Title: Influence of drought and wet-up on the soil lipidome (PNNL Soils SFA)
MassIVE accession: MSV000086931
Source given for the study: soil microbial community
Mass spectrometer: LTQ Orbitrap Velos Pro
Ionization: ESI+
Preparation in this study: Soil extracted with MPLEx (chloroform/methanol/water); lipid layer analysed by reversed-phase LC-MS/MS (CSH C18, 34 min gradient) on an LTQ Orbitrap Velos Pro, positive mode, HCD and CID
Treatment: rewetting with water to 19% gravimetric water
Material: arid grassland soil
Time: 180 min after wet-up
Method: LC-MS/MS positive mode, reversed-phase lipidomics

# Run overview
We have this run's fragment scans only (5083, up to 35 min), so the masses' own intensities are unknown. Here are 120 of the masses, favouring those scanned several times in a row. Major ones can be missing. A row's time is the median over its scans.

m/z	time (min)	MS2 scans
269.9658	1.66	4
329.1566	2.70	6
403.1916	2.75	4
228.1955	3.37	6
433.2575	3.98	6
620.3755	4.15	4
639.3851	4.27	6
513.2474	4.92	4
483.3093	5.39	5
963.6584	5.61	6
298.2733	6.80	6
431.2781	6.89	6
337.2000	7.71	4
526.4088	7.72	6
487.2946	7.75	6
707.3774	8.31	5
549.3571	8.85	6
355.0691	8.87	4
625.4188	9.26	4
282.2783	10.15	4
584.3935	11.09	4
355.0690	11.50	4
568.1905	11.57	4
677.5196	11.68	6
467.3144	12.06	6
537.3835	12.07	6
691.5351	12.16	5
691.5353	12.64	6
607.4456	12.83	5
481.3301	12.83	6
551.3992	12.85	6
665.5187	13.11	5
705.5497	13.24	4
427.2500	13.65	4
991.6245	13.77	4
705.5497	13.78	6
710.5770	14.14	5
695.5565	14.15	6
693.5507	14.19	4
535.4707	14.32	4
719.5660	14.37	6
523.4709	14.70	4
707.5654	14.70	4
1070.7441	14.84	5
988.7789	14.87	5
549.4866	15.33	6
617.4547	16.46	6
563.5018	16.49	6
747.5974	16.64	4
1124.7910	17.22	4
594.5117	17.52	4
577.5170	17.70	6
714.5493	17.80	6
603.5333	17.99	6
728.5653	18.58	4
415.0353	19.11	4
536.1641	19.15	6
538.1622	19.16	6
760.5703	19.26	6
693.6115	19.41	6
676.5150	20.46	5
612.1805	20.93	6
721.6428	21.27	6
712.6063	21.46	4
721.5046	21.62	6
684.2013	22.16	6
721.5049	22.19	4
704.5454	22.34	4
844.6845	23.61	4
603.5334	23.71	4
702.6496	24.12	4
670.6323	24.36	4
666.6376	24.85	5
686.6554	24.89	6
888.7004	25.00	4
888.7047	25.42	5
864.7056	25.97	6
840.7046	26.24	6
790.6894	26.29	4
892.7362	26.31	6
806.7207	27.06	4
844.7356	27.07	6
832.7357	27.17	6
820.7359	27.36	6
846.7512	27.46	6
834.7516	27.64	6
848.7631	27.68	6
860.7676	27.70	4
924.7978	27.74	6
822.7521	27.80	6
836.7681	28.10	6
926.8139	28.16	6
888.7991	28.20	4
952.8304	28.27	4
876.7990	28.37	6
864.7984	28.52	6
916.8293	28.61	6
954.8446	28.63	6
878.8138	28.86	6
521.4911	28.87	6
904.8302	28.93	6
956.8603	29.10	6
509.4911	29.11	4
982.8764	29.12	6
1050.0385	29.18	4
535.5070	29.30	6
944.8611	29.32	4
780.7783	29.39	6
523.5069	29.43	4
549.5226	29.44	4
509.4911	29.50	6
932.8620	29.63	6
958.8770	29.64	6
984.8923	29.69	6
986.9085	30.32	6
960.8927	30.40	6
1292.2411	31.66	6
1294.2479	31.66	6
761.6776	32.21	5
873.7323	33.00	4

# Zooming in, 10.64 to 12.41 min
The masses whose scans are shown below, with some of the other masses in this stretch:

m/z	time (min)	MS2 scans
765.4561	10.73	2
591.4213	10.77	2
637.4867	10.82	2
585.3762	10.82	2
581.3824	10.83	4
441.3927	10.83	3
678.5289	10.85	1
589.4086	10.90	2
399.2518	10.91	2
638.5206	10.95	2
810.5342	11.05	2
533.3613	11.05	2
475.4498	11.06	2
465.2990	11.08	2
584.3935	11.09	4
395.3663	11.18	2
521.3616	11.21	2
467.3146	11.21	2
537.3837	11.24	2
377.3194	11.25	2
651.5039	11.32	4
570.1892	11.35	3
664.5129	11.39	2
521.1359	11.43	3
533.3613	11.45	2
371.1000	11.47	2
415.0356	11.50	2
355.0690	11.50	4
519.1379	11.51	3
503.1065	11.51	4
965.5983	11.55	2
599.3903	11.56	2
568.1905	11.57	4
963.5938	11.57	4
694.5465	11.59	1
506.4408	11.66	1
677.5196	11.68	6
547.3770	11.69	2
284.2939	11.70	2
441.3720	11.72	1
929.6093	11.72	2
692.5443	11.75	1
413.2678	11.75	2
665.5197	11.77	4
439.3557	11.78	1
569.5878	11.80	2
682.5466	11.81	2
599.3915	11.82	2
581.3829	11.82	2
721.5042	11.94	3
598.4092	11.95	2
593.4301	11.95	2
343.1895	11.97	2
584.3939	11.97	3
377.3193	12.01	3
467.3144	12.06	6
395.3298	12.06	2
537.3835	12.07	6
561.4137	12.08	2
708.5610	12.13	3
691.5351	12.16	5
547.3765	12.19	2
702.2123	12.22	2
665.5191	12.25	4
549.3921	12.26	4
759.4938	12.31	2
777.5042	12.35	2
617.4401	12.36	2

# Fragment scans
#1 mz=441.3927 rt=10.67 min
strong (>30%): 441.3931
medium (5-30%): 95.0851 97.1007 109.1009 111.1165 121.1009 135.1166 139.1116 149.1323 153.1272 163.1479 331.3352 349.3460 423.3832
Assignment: A weak lead: MG 24:1, C27H52O4, [M+H]+. Estimated probability 0.67.
Peak assignments: m/z 95.0851 C7H11+; m/z 97.1007 C7H13+; m/z 109.1009 C8H13+; m/z 111.1165 C8H15+; m/z 121.1009 C9H13+; m/z 135.1166 C10H15+; m/z 139.1116 C9H15O+; m/z 149.1323 C11H17+; m/z 153.1272 C10H17O+; m/z 163.1479 C12H19+; m/z 331.3352 C24H43+; m/z 349.3460 C24H45O+ (loss of C3H8O3); m/z 423.3832 C27H51O3+ (loss of H2O); m/z 441.3931 precursor

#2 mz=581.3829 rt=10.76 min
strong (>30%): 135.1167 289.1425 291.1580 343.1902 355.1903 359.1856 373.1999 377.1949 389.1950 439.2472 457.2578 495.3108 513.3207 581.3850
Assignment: Ion formula probably C36H53O6+. Estimated probability 0.88.
Peak assignments: m/z 135.1167 C10H15+; m/z 289.1425 C17H21O4+; m/z 291.1580 C17H23O4+; m/z 343.1902 C21H27O4+; m/z 355.1903 C22H27O4+; m/z 359.1856 C21H27O5+; m/z 373.1999 C22H29O5+; m/z 377.1949 C21H29O6+; m/z 389.1950 C22H29O6+ (loss of C14H24); m/z 439.2472 C27H35O5+ (loss of C9H18O); m/z 457.2578 C27H37O6+ (loss of C9H16); m/z 495.3108 C31H43O5+ (loss of C5H10O); m/z 513.3207 C31H45O6+ (loss of C5H8); m/z 581.3850 precursor

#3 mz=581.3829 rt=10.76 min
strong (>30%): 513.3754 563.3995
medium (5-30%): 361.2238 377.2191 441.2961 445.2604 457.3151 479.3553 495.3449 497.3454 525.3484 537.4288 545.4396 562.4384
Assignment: Ion formula probably C36H53O6+. A better scan would help confirm this. Much of the strong signal is not assigned to this ion.

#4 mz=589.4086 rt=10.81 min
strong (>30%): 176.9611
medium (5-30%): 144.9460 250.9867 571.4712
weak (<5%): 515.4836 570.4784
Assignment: Ion formula probably C30H62KO8+. Another ion of the same compound would help confirm this. Much of the strong signal is not assigned to this ion.

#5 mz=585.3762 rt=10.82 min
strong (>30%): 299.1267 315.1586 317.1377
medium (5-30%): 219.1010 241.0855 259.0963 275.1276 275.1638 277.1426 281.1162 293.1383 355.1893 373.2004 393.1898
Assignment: Ion formula probably C35H53O7+. Estimated probability 0.78.
Peak assignments: m/z 219.1010 C13H15O3+; m/z 241.0855 C15H13O3+; m/z 259.0963 C15H15O4+; m/z 275.1276 C16H19O4+; m/z 275.1638 C17H23O3+; m/z 277.1426 C16H21O4+; m/z 281.1162 C18H17O3+; m/z 293.1383 C16H21O5+; m/z 299.1267 C18H19O4+; m/z 315.1586 C19H23O4+; m/z 317.1377 C18H21O5+; m/z 355.1893 C22H27O4+; m/z 373.2004 C22H29O5+; m/z 393.1898 C21H29O7+ (loss of C14H24)

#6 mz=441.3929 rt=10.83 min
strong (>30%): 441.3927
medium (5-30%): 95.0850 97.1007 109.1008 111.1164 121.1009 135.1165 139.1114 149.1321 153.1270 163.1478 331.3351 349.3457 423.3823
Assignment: A weak lead: MG 24:1, C27H52O4, [M+H]+. Estimated probability 0.67.
Peak assignments: m/z 95.0850 C7H11+; m/z 97.1007 C7H13+; m/z 109.1008 C8H13+; m/z 111.1164 C8H15+; m/z 121.1009 C9H13+; m/z 135.1165 C10H15+; m/z 139.1114 C9H15O+; m/z 149.1321 C11H17+; m/z 153.1270 C10H17O+; m/z 163.1478 C12H19+; m/z 331.3351 C24H43+; m/z 349.3457 C24H45O+ (loss of C3H8O3); m/z 423.3823 C27H51O3+ (loss of H2O); m/z 441.3927 precursor

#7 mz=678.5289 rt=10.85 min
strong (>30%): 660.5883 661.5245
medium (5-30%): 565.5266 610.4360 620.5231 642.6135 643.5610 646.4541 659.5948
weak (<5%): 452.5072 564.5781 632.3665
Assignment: Reads as inorganic or metal-containing ion. Estimated probability 0.65.

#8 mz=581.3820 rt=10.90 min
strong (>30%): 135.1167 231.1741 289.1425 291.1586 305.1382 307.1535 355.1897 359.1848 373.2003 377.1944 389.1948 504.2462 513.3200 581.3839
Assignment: Ion formula probably C36H53O6+. Estimated probability 0.88.
Peak assignments: m/z 135.1167 C10H15+; m/z 231.1741 C16H23O+; m/z 289.1425 C17H21O4+; m/z 291.1586 C17H23O4+; m/z 305.1382 C17H21O5+; m/z 307.1535 C17H23O5+; m/z 355.1897 C22H27O4+; m/z 359.1848 C21H27O5+; m/z 373.2003 C22H29O5+; m/z 377.1944 C21H29O6+; m/z 389.1948 C22H29O6+ (loss of C14H24); m/z 513.3200 C31H45O6+ (loss of C5H8); m/z 581.3839 precursor

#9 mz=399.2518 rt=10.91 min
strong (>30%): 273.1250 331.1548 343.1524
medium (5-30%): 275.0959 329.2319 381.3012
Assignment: Ion formula C25H35O4+; adduct and structure open. A better scan would help confirm this. Much of the strong signal is not assigned to this ion.

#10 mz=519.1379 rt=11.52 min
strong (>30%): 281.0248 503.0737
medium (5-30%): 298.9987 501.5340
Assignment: Reads as siloxane background ion. A better scan would help confirm this. Estimated probability 0.93.

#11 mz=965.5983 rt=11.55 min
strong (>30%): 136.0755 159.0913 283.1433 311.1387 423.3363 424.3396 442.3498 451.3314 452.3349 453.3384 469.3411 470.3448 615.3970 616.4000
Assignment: Low-mass fragments fit 159.0913 C10H11N2+, 136.0755 C8H10NO+. Commonly read as 159.0913 (tryptophan immonium), 136.0755 (tyrosine immonium), though other structures fit. No formula scored well. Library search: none.

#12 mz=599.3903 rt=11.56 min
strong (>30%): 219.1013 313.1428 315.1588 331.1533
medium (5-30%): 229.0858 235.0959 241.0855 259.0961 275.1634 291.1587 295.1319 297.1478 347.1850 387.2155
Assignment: Formula candidates: C36H55O7+, score 0.35. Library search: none.

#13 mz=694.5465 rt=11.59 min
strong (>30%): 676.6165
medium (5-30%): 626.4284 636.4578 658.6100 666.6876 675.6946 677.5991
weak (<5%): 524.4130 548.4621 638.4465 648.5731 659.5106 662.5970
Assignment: Reads as inorganic or metal-containing ion. Estimated probability 0.65.

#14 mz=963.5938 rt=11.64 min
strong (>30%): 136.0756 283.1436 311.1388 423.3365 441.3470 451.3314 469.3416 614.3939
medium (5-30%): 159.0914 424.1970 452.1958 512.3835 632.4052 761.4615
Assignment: Low-mass fragments fit 159.0914 C10H11N2+, 136.0756 C8H10NO+. Commonly read as 159.0914 (tryptophan immonium), 136.0756 (tyrosine immonium), though other structures fit. No formula scored well. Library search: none.

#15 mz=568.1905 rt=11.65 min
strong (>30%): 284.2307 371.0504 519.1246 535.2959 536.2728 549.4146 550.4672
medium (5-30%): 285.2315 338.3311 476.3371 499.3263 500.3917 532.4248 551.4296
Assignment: Reads as siloxane background ion. A better scan would help confirm this. Estimated probability 0.93.

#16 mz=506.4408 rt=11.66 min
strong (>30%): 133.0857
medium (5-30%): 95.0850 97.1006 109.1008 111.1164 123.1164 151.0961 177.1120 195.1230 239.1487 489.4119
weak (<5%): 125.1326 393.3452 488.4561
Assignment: Tentatively CCCCCCCCC=CCCCCCCCCOCCOCCOCCOCCOCCO or a related isomer (C28H56O6, [M+NH4]+). Estimated probability 0.66. Class: Organooxygen compounds.
Peak assignments: m/z 95.0850 C7H11+; m/z 97.1006 C7H13+; m/z 109.1008 C8H13+; m/z 111.1164 C8H15+; m/z 123.1164 C9H15+; m/z 125.1326 C9H17+; m/z 151.0961 C6H15O4+; m/z 195.1230 C8H19O5+; m/z 239.1487 C10H23O6+; m/z 489.4119 C28H57O6+ (loss of NH3)

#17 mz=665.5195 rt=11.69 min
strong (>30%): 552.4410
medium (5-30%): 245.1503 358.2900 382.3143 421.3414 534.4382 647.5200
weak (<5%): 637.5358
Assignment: Ion C37H69N4O6+, likely [M+H]+ of C37H68N4O6; structure open. Estimated probability 0.84. Class: Peptidomimetics. A better scan would help confirm this.
Peak assignments: m/z 245.1503 C11H21N2O4+; m/z 421.3414 C25H45N2O3+; m/z 552.4410 C36H58NO3+

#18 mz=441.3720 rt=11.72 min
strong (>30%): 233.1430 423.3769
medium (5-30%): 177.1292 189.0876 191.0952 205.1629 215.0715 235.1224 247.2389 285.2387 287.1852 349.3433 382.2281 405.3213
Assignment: Ion formula probably C30H49O2+. A better scan would help confirm this. Much of the strong signal is not assigned to this ion.

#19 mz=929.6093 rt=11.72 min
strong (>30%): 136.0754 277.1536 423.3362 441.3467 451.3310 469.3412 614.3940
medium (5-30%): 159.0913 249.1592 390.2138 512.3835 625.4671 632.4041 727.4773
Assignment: Low-mass fragments fit 159.0913 C10H11N2+, 136.0754 C8H10NO+. Commonly read as 159.0913 (tryptophan immonium), 136.0754 (tyrosine immonium), though other structures fit. No formula scored well. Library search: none.

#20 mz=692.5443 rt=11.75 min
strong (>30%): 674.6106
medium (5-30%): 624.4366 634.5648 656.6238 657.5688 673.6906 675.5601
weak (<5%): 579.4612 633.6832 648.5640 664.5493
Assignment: Reads as inorganic or metal-containing ion. Estimated probability 0.65.

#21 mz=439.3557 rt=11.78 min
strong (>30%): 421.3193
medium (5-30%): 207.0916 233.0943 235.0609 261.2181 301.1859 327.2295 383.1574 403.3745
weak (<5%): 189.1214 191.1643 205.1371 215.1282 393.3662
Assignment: Ion formula probably C30H47O2+. A better scan would help confirm this. Much of the strong signal is not assigned to this ion.

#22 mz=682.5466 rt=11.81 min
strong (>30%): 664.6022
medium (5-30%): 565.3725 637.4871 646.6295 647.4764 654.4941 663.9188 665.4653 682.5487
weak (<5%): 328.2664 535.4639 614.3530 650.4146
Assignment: Ion formula probably C37H72N5O6+. Another ion of the same compound would help confirm this. Much of the strong signal is not assigned to this ion.

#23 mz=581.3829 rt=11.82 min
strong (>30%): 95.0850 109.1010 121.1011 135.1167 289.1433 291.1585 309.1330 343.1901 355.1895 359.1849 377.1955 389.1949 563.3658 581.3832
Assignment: Ion formula probably C36H53O6+. Estimated probability 0.88.
Peak assignments: m/z 95.0850 C7H11+; m/z 109.1010 C8H13+; m/z 121.1011 C9H13+; m/z 135.1167 C10H15+; m/z 289.1433 C17H21O4+; m/z 291.1585 C17H23O4+; m/z 309.1330 C16H21O6+; m/z 343.1901 C21H27O4+; m/z 355.1895 C22H27O4+; m/z 359.1849 C21H27O5+; m/z 377.1955 C21H29O6+; m/z 389.1949 C22H29O6+ (loss of C14H24); m/z 581.3832 precursor

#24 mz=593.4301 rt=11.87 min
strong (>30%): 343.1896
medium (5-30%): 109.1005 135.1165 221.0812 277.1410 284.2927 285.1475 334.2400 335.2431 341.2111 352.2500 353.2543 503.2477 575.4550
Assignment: Low-mass fragments fit 135.1165 C10H15+, 109.1005 C8H13+. Formula candidates: C37H57N2O4+, score 0.15. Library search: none.

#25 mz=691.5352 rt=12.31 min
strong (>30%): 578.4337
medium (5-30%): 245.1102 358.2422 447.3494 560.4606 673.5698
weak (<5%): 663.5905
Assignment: Reads as inorganic or metal-containing ion. A better scan would help confirm this. Estimated probability 0.76.

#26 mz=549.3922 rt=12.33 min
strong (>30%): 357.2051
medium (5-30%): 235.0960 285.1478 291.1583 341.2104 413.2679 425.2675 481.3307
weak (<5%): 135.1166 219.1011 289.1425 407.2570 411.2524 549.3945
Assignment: Ion formula probably C36H53O4+. Estimated probability 0.79. Class: Prenol lipids.
Peak assignments: m/z 135.1166 C10H15+; m/z 219.1011 C13H15O3+; m/z 235.0960 C13H15O4+; m/z 285.1478 C18H21O3+; m/z 291.1583 C17H23O4+; m/z 341.2104 C22H29O3+; m/z 357.2051 C22H29O4+ (loss of C14H24); m/z 407.2570 C27H35O3+ (loss of C9H18O); m/z 411.2524 C26H35O4+ (loss of C10H18); m/z 413.2679 C26H37O4+ (loss of C10H16); m/z 425.2675 C27H37O4+ (loss of C9H16); m/z 481.3307 C31H45O4+ (loss of C5H8); m/z 549.3945 precursor

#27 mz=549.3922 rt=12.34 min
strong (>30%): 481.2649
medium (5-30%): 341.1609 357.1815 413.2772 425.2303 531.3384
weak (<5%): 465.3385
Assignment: Ion formula probably C36H53O4+. A better scan would help confirm this. Much of the strong signal is not assigned to this ion.

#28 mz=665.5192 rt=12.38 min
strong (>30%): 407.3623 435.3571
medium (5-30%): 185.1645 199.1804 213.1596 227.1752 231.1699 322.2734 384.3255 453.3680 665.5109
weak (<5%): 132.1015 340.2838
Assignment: Ion C37H69N4O6+, likely [M+H]+ of C37H68N4O6; structure open. Estimated probability 0.86.
Peak assignments: m/z 185.1645 C10H21N2O+; m/z 199.1804 C11H23N2O+; m/z 213.1596 C11H21N2O2+; m/z 227.1752 C12H23N2O2+; m/z 231.1699 C11H23N2O3+; m/z 322.2734 C20H36NO2+; m/z 384.3255 C26H42NO+; m/z 407.3623 C25H47N2O2+; m/z 435.3571 C26H47N2O3+; m/z 453.3680 C26H49N2O4+

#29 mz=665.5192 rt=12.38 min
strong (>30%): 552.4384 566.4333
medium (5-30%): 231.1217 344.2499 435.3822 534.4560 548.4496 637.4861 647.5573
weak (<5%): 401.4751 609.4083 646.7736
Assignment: Ion C37H69N4O6+, likely [M+H]+ of C37H68N4O6; structure open. A better scan would help confirm this. Estimated probability 0.80.
Peak assignments: m/z 231.1217 C11H19O5+; m/z 344.2499 C26H32+•; m/z 435.3822 C28H51O3+; m/z 637.4861 C35H65N4O6+ (loss of C2H4)

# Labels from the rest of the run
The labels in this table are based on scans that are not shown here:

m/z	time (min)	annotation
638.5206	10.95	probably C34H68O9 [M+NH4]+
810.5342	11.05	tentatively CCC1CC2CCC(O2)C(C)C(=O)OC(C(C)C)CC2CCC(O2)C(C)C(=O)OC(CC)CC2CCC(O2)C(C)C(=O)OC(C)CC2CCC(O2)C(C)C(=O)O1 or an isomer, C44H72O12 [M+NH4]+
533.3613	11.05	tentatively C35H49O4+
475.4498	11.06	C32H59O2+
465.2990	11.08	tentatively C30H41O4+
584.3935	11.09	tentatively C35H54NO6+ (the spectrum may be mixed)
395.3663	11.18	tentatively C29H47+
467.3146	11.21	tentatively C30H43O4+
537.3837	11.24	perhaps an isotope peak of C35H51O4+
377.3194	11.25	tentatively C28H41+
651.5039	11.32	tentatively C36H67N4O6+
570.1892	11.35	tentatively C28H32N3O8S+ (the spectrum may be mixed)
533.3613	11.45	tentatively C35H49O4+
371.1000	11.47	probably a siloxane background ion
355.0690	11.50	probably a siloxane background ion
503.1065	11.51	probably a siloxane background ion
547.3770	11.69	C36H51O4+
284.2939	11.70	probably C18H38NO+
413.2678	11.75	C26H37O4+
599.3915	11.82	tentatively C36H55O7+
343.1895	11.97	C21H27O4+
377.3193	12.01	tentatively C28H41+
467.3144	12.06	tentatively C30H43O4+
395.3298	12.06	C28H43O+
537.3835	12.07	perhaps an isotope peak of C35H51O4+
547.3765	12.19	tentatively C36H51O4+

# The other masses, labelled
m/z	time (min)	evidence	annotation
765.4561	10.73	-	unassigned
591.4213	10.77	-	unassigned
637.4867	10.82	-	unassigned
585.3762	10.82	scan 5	tentatively C35H53O7+
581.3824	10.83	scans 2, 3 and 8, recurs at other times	tentatively C36H53O6+ (perhaps background, or a peak's tail)
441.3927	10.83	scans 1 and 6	tentatively MG 24:1, C27H52O4 [M+H]+
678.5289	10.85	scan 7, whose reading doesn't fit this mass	unassigned
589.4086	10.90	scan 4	tentatively C30H62KO8+ (the spectrum may be mixed)
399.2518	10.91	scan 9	probably C25H35O4+ (the spectrum may be mixed)
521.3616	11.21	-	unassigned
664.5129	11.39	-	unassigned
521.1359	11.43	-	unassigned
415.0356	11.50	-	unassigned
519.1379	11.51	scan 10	probably a siloxane background ion
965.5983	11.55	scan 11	unassigned
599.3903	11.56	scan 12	unassigned
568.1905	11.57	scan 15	probably a siloxane background ion
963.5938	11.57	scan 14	unassigned
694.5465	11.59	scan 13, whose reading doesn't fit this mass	unassigned
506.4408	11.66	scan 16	tentatively CCCCCCCCC=CCCCCCCCCOCCOCCOCCOCCOCCO or an isomer, C28H56O6 [M+NH4]+, usually a lab contaminant
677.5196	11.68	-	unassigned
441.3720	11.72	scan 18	tentatively C30H49O2+ (the spectrum may be mixed)
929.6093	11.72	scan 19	unassigned
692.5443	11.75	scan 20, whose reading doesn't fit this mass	unassigned
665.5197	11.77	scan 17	probably C37H68N4O6 [M+H]+
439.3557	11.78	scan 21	tentatively C30H47O2+ (the spectrum may be mixed)
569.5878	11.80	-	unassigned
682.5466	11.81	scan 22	tentatively C37H72N5O6+ (the spectrum may be mixed)
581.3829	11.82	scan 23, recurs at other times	tentatively C36H53O6+ (perhaps background, or a peak's tail)
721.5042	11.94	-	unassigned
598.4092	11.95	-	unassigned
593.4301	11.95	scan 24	unassigned
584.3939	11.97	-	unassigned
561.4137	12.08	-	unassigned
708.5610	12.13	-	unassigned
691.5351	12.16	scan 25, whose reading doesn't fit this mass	unassigned
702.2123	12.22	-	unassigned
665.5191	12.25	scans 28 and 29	probably C37H68N4O6 [M+H]+
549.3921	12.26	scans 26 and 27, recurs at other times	tentatively C36H53O4+ (perhaps background, or a peak's tail)
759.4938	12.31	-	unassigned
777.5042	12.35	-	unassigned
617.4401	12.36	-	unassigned